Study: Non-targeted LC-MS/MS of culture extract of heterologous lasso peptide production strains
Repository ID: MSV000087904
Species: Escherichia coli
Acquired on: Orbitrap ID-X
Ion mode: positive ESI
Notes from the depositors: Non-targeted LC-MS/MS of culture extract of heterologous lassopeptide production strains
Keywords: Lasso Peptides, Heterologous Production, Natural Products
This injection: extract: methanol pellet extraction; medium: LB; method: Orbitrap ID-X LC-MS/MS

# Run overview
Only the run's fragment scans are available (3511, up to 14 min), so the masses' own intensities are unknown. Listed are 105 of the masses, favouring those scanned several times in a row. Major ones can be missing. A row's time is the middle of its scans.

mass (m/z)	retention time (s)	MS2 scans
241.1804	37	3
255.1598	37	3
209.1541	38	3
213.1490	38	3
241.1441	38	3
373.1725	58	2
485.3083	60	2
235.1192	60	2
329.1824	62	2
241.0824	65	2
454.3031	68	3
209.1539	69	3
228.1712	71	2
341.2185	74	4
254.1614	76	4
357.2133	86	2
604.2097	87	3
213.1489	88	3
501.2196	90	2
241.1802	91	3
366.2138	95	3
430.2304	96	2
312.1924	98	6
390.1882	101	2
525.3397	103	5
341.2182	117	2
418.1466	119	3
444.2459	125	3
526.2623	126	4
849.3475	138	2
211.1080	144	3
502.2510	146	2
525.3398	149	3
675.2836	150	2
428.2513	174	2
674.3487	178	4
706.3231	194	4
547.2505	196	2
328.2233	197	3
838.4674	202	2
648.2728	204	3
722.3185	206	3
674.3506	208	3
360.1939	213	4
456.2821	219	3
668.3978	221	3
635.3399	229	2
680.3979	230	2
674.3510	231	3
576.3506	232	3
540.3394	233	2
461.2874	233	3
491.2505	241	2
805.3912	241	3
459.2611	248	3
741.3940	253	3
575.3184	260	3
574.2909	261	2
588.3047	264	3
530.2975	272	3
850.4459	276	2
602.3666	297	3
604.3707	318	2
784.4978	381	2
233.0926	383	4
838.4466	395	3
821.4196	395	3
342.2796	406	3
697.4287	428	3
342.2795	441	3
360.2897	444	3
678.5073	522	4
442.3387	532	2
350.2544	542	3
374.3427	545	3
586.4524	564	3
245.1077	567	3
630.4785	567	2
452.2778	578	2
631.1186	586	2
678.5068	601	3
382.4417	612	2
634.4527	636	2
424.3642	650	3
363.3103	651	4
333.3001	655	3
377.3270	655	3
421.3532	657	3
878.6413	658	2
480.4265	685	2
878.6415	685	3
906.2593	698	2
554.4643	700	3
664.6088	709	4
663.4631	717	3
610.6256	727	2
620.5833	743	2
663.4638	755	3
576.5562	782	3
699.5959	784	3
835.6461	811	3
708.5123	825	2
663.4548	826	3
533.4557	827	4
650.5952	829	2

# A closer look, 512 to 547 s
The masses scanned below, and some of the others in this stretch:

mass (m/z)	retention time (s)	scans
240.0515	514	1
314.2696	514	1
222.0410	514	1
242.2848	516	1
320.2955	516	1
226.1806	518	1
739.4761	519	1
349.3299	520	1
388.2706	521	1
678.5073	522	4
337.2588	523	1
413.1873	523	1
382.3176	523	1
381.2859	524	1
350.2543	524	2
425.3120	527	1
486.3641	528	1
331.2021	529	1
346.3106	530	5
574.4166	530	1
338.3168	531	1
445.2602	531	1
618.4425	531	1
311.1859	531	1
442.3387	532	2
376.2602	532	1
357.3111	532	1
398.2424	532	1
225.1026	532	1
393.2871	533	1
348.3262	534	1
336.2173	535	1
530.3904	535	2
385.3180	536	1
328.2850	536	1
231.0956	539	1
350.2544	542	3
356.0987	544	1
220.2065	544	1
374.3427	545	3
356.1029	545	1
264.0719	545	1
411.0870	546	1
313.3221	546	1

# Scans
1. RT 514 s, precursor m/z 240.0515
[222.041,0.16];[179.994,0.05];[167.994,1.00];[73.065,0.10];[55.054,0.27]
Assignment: Ion C11H14NOS2+, likely [M+H]+ of C11H13NOS2; structure open. Confidence 0.97. Class: Benzothiazoles.
Chance of each structure for C11H13NOS2 [M+H]+:
  3-(1,3-benzothiazol-2-ylsulfanyl)butan-2-ol, CC(O)C(C)Sc1nc2ccccc2s1 (0.23)
  1-(1,3-benzothiazol-2-ylsulfanyl)butan-2-ol, CCC(O)CSc1nc2ccccc2s1 (0.16)
  4-(1,3-benzothiazol-2-ylsulfanyl)butan-2-ol, CC(O)CCSc1nc2ccccc2s1 (0.05)
  none of these (0.56)
Peaks:
  55.054 C4H7+
  73.065 C4H9O+
  167.994 C7H6NS2+ (C4H8O lost)
  179.994 C8H6NS2+ (C3H8O lost)
  222.041 C11H12NS2+ (H2O lost)

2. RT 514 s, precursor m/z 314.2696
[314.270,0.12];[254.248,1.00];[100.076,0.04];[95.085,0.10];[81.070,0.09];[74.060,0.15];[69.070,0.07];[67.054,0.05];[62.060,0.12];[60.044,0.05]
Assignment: Composition C18H36NO3+; not identified further. Confidence 0.98.
Peaks:
  60.044 C2H6NO+
  62.060 C2H8NO+
  67.054 C5H7+
  69.070 C5H9+
  74.060 C3H8NO+
  81.070 C6H9+
  95.085 C7H11+
  100.076 C5H10NO+
  254.248 C16H32NO+ (C2H4O2 lost)
  314.270 precursor

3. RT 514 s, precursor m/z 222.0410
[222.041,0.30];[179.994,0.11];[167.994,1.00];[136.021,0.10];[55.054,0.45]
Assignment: Comes out with scan 1, and together they fit one molecule, C11H13NOS2, as [M+H]+ there and [M+H-H2O]+ here. So this ion is probably C11H12NS2+.
Peaks:
  55.054 C4H7+
  136.021 C7H6NS+ (C4H6S lost)
  167.994 C7H6NS2+ (C4H6 lost)
  179.994 C8H6NS2+ (C3H6 lost)
  222.041 precursor

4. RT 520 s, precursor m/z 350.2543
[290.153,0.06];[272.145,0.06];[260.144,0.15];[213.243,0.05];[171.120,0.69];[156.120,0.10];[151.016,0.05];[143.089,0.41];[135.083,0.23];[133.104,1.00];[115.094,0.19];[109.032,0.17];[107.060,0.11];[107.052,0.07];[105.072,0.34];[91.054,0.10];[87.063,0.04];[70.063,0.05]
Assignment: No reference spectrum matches. Formula: undetermined. Fragments with one fitting formula: 107.060 C6H7N2+, 91.054 C7H7+.

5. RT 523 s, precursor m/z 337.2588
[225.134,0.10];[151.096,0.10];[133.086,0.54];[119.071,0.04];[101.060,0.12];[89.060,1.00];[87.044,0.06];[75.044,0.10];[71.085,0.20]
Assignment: Ion C17H37O6+, likely [M+H]+ of C17H36O6; structure open. Confidence 0.99. Class: Glycerolipids.
Chance of each structure for C17H36O6 [M+H]+:
  CCCCC(CC)COCC(O)COCCOCCOCCO (in silico) (0.12)
  CCCCCCCCOCC(O)COCCOCCOCCO (in silico) (0.06)
  none of these (0.82)
Peaks:
  71.085 C5H11+
  75.044 C3H7O2+
  87.044 C4H7O2+
  89.060 C4H9O2+
  101.060 C5H9O2+
  119.071 C5H11O3+
  133.086 C6H13O3+
  151.096 C6H15O4+

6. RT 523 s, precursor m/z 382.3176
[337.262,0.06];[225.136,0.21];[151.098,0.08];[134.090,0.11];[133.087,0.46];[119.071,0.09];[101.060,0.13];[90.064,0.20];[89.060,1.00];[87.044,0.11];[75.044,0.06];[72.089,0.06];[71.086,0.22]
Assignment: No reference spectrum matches. Formula: undetermined. Fragments with one fitting formula: 151.098 C7H11N4+, 119.071 C5H11O3+, 101.060 C5H9O2+, 89.060 C4H9O2+, 87.044 C4H7O2+, 75.044 C3H7O2+, 71.086 C5H11+.

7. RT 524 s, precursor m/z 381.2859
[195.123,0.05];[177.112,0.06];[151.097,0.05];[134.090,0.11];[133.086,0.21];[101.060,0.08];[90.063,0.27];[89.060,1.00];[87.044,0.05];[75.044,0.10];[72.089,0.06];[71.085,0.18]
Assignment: Ion C19H41O7+, likely [M+H]+ of C19H40O7; structure open. Confidence 0.95. Class: Glycerolipids.
Chance of each structure for C19H40O7 [M+H]+:
  CCCCC(CC)COCC(O)COCCOCCOCCOCCO (in silico) (0.14)
  CCCCCCCCOCC(O)COCCOCCOCCOCCO (in silico) (0.05)
  none of these (0.81)
Peaks:
  71.085 C5H11+
  75.044 C3H7O2+
  87.044 C4H7O2+
  89.060 C4H9O2+
  101.060 C5H9O2+
  133.086 C6H13O3+
  151.097 C6H15O4+
  177.112 C8H17O4+
  195.123 C8H19O5+

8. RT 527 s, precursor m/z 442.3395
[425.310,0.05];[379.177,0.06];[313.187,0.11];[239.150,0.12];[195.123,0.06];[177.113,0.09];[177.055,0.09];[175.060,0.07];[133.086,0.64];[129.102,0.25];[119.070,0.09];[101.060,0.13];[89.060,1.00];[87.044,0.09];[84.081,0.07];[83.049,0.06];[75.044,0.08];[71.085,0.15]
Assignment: Ion C21H48NO8+, likely [M+NH4]+ of C21H44O8; structure open. Confidence 0.97. Class: Glycerolipids.
Chance of each structure for C21H44O8 [M+NH4]+:
  CCCCC(CC)COCC(O)COCCOCCOCCOCCOCCO (in silico) (0.15)
  CCCCCCCCOCC(O)COCCOCCOCCOCCOCCO (in silico) (0.04)
  none of these (0.81)
Peaks:
  71.085 C5H11+
  75.044 C3H7O2+
  83.049 C5H7O+
  87.044 C4H7O2+
  89.060 C4H9O2+
  101.060 C5H9O2+
  119.070 C5H11O3+
  133.086 C6H13O3+
  175.060 C7H11O5+
  177.113 C8H17O4+
  195.123 C8H19O5+
  239.150 C10H23O6+
  425.310 C21H45O8+ (NH3 lost)

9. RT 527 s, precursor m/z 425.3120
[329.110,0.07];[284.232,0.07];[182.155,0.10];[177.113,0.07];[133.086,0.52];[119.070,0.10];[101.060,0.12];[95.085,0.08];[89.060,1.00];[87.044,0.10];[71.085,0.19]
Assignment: Appears at about the same time as scan 8, and together they fit one molecule, C21H44O8, as [M+NH4]+ there and [M+H]+ here. The ion is then C21H45O8+.
Chance of each structure for C21H44O8 [M+H]+:
  CCCCCCCCOCC(O)COCCOCCOCCOCCOCCO (in silico) (0.09)
  CCCCC(CC)COCC(O)COCCOCCOCCOCCOCCO (in silico) (0.04)
  none of these (0.87)
Peaks:
  71.085 C5H11+
  87.044 C4H7O2+
  89.060 C4H9O2+
  95.085 C7H11+
  101.060 C5H9O2+
  119.070 C5H11O3+
  133.086 C6H13O3+
  177.113 C8H17O4+

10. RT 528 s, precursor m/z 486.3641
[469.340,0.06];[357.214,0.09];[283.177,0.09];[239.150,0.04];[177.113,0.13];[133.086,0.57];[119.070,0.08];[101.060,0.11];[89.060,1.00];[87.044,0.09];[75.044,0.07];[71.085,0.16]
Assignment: Ion C23H52NO9+, likely [M+NH4]+ of C23H48O9; structure open. Confidence 0.93. Class: Glycerolipids.
Chance of each structure for C23H48O9 [M+NH4]+:
  CCCCC(CC)COCC(O)COCCOCCOCCOCCOCCOCCO (in silico) (0.16)
  CCCCCCCCOCC(O)COCCOCCOCCOCCOCCOCCO (in silico) (0.04)
  none of these (0.80)
Peaks:
  71.085 C5H11+
  75.044 C3H7O2+
  87.044 C4H7O2+
  89.060 C4H9O2+
  101.060 C5H9O2+
  119.070 C5H11O3+
  133.086 C6H13O3+
  177.113 C8H17O4+
  239.150 C10H23O6+

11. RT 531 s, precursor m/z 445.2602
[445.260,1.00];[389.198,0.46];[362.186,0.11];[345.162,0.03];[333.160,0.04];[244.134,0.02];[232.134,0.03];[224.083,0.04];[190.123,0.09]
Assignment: Composition C27H33N4O2+; not identified further. Confidence 0.95.
Peaks:
  190.123 C12H16NO+
  232.134 C14H18NO2+
  244.134 C15H18NO2+
  333.160 C21H21N2O2+
  362.186 C22H24N3O2+ (C5H9N lost)
  389.198 C23H25N4O2+ (C4H8 lost)
  445.260 precursor

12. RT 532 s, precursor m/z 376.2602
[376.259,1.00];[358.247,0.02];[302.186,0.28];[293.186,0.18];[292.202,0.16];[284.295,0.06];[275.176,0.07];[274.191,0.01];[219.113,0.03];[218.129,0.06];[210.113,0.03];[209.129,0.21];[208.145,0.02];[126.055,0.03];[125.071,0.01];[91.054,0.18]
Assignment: Composition C21H34N3O3+; not identified further. Confidence 0.96.
Peaks:
  91.054 C7H7+
  125.071 C6H9N2O+
  126.055 C6H8NO2+
  209.129 C11H17N2O2+
  210.113 C11H16NO3+
  218.129 C12H16N3O+
  219.113 C12H15N2O2+
  274.191 C16H24N3O+
  275.176 C16H23N2O2+
  292.202 C16H26N3O2+ (C5H8O lost)
  293.186 C16H25N2O3+ (C5H9N lost)
  302.186 C17H24N3O2+ (C4H10O lost)
  376.259 precursor

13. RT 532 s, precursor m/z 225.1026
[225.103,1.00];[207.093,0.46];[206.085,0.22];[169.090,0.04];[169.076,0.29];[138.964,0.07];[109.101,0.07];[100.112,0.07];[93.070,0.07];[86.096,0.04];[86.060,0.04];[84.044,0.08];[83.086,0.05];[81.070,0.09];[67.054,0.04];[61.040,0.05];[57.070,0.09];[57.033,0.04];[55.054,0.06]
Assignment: Composition C14H13N2O+; not identified further. Confidence 1.00.
Peaks:
  55.054 C4H7+
  57.033 C3H5O+
  67.054 C5H7+
  81.070 C6H9+
  84.044 C4H6NO+
  86.060 C4H8NO+
  93.070 C7H9+
  169.076 C11H9N2+ (C3H4O lost)
  206.085 C14H10N2+•
  207.093 C14H11N2+ (H2O lost)
  225.103 precursor

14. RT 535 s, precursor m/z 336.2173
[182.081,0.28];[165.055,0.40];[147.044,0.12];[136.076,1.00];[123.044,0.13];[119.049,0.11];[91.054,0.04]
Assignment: [M+H]+, C19H29NO4, CCCCCCCCCC(=O)NC(Cc1ccc(O)cc1)C(=O)O, C10:0 N-Acyl Tyrosine [level 2]. Compound class: Organic acids and derivatives / Carboxylic acids and derivatives.
Peaks:
  91.054 C7H7+ benzyl/tropylium
  119.049 C8H7O+
  123.044 C7H7O2+
  136.076 C8H10NO+ tyrosine immonium
  147.044 C9H7O2+
  165.055 C9H9O3+ from *C(Cc1ccc(O)cc1)C(=O)O
  182.081 C9H12NO3+ from *NC(Cc1ccc(O)cc1)C(=O)O

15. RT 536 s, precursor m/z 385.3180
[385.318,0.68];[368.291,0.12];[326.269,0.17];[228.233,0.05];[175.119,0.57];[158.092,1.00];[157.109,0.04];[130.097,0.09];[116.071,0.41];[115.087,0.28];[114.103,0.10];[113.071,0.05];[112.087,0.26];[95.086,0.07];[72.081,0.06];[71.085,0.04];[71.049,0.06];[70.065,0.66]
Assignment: Putatively C14:0 N-Acyl Arginine (C20H40N4O3, [M+H]+): C(CCCCCCCCC)CCCC(=O)NC(CCCN=C(N)N)C(=O)O The spectrum does not place double bonds or branches.
Peaks:
  70.065 C4H8N+
  71.049 C4H7O+
  71.085 C5H11+
  72.081 C4H10N+
  95.086 C7H11+
  112.087 C5H10N3+
  113.071 C5H9N2O+
  114.103 C5H12N3+
  115.087 C5H11N2O+
  116.071 C5H10NO2+
  130.097 C5H12N3O+
  157.109 C6H13N4O+
  158.092 C6H12N3O2+
  175.119 C6H15N4O2+
  228.233 C14H30NO+
  326.269 C19H36NO3+ (CH5N3 lost)
  368.291 C20H38N3O3+ (NH3 lost)
  385.318 precursor

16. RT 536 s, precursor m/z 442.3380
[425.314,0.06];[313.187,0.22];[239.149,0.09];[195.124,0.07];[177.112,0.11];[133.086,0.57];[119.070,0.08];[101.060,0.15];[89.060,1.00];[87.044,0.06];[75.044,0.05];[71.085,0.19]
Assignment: Ion C21H48NO8+, likely [M+NH4]+ of C21H44O8; structure open. Confidence 0.98. Class: Glycerolipids.
Chance of each structure for C21H44O8 [M+NH4]+:
  CCCCC(CC)COCC(O)COCCOCCOCCOCCOCCO (in silico) (0.15)
  CCCCCCCCOCC(O)COCCOCCOCCOCCOCCO (in silico) (0.04)
  none of these (0.81)
Peaks:
  71.085 C5H11+
  75.044 C3H7O2+
  87.044 C4H7O2+
  89.060 C4H9O2+
  101.060 C5H9O2+
  119.070 C5H11O3+
  133.086 C6H13O3+
  177.112 C8H17O4+
  195.124 C8H19O5+
  239.149 C10H23O6+

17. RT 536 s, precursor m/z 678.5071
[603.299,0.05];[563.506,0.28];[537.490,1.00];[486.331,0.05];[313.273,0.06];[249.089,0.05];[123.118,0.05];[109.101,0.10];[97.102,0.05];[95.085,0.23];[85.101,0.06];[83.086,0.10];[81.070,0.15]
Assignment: [M+H]+ of PE 31:0, C36H72NO8P (rule-based lipid annotation).
Peaks:
  81.070 C6H9+
  83.086 C6H11+
  85.101 C6H13+
  95.085 C7H11+
  97.102 C7H13+
  109.101 C8H13+
  123.118 C9H15+
  249.089 C10H18O5P+
  313.273 C19H37O3+

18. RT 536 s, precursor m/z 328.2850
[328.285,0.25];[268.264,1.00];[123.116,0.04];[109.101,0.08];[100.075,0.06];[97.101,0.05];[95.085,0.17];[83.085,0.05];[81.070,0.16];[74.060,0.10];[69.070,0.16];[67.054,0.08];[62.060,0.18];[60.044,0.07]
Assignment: Composition C19H38NO3+; not identified further. Confidence 0.98.
Peaks:
  60.044 C2H6NO+
  62.060 C2H8NO+
  67.054 C5H7+
  69.070 C5H9+
  74.060 C3H8NO+
  81.070 C6H9+
  83.085 C6H11+
  95.085 C7H11+
  97.101 C7H13+
  100.075 C5H10NO+
  109.101 C8H13+
  123.116 C9H15+
  268.264 C17H34NO+ (C2H4O2 lost)
  328.285 precursor

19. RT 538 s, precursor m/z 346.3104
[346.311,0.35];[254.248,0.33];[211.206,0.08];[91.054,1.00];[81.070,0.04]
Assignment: Ion C23H40NO+, likely [M]+ of C23H40NO; structure open. Confidence 0.89. Class: Benzene and substituted derivatives.
Chance of each structure for C23H40NO [M]+:
  CC(=O)CCCCCCCCCCCC[N+](C)(C)Cc1ccccc1 (0.06)
  CCCCCCCCCCCC(=O)CC[N+](C)(C)Cc1ccccc1 (in silico) (0.04)
  CCCCCCCCC(=O)CCCCC[N+](C)(C)Cc1ccccc1 (in silico) (0.03)
  none of these (0.87)
Peaks:
  81.070 C6H9+
  91.054 C7H7+
  211.206 C14H27O+
  254.248 C16H32NO+ (C7H8 lost)
  346.311 precursor

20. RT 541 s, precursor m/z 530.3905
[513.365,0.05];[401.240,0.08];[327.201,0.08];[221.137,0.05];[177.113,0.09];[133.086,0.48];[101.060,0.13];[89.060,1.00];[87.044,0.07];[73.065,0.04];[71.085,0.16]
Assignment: Ion C25H56NO10+, likely [M+NH4]+ of C25H52O10; structure open. Confidence 0.98. Class: Glycerolipids.
Chance of each structure for C25H52O10 [M+NH4]+:
  CCCCCCCCOCC(O)COCCOCCOCCOCCOCCOCCOCCO (in silico) (0.06)
  CCCCC(CC)COCC(O)COCCOCCOCCOCCOCCOCCOCCO (in silico) (0.04)
  none of these (0.90)
Peaks:
  71.085 C5H11+
  73.065 C4H9O+
  87.044 C4H7O2+
  89.060 C4H9O2+
  101.060 C5H9O2+
  133.086 C6H13O3+
  177.113 C8H17O4+
  327.201 C14H31O8+
  513.365 C25H53O10+ (NH3 lost)

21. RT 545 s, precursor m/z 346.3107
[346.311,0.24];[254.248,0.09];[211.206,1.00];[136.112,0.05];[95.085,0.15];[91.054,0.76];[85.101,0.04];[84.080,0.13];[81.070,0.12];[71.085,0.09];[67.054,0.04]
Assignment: Ion C23H40NO+, likely [M]+ of C23H40NO; structure open. Confidence 0.76.
Chance of each structure for C23H40NO [M]+:
  CCCCCCCCCC(=O)CCCC[N+](C)(C)Cc1ccccc1 (in silico) (0.19)
  none of these (0.81)
Peaks:
  67.054 C5H7+
  71.085 C5H11+
  81.070 C6H9+
  84.080 C5H10N+
  85.101 C6H13+
  91.054 C7H7+
  95.085 C7H11+
  136.112 C9H14N+
  211.206 C14H27O+
  254.248 C16H32NO+ (C7H8 lost)
  346.311 precursor

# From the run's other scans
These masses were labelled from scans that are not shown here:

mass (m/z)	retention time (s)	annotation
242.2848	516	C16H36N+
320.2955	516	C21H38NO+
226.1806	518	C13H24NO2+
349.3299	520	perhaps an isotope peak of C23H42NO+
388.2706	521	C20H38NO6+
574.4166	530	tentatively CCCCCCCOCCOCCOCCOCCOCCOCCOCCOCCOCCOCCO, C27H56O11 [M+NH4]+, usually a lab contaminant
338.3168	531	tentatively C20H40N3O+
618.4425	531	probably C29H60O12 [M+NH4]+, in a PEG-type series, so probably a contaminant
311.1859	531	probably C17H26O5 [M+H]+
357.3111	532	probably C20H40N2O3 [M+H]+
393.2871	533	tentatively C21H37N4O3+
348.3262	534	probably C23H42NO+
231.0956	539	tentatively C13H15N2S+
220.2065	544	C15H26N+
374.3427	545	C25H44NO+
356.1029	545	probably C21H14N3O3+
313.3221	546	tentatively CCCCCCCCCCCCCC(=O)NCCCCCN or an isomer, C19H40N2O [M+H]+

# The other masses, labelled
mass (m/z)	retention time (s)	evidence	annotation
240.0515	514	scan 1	probably C11H13NOS2 [M+H]+
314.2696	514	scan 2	C18H36NO3+
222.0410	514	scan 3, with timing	probably [M+H-H2O]+ of the molecule that gives 240.0515 (C11H13NOS2)
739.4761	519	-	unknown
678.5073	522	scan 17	PE 31:0, C36H72NO8P [M+H]+
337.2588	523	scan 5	probably C17H36O6 [M+H]+
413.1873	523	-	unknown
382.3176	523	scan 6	unknown
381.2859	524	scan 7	probably C19H40O7 [M+H]+
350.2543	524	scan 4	unknown
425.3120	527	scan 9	probably C21H44O8 [M+H]+
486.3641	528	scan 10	probably C23H48O9 [M+NH4]+, in a PEG-type series, so probably a contaminant
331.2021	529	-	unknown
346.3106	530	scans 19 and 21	probably C23H40NO [M]+
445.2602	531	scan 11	C27H33N4O2+
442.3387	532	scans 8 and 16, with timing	probably [M+NH4]+ of the molecule that gives 425.3120 (C21H44O8)
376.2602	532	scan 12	C21H34N3O3+
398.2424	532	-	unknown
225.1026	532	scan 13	C14H13N2O+
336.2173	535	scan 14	putatively C10:0 N-Acyl Tyrosine, C19H29NO4 [M+H]+
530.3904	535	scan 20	probably C25H52O10 [M+NH4]+, in a PEG-type series, so probably a contaminant
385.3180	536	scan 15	putatively C14:0 N-Acyl Arginine or an isomer, C20H40N4O3 [M+H]+
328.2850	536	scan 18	C19H38NO3+
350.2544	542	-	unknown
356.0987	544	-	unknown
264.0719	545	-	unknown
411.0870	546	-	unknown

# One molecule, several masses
- At 514 s, 2 masses probably come from one molecule, C11H13NOS2: 240.0515 [M+H]+ and 222.0410 [M+H-H2O]+.
- At 527 s, 2 masses probably come from one molecule, C21H44O8: 425.3120 [M+H]+ and 442.3387 [M+NH4]+.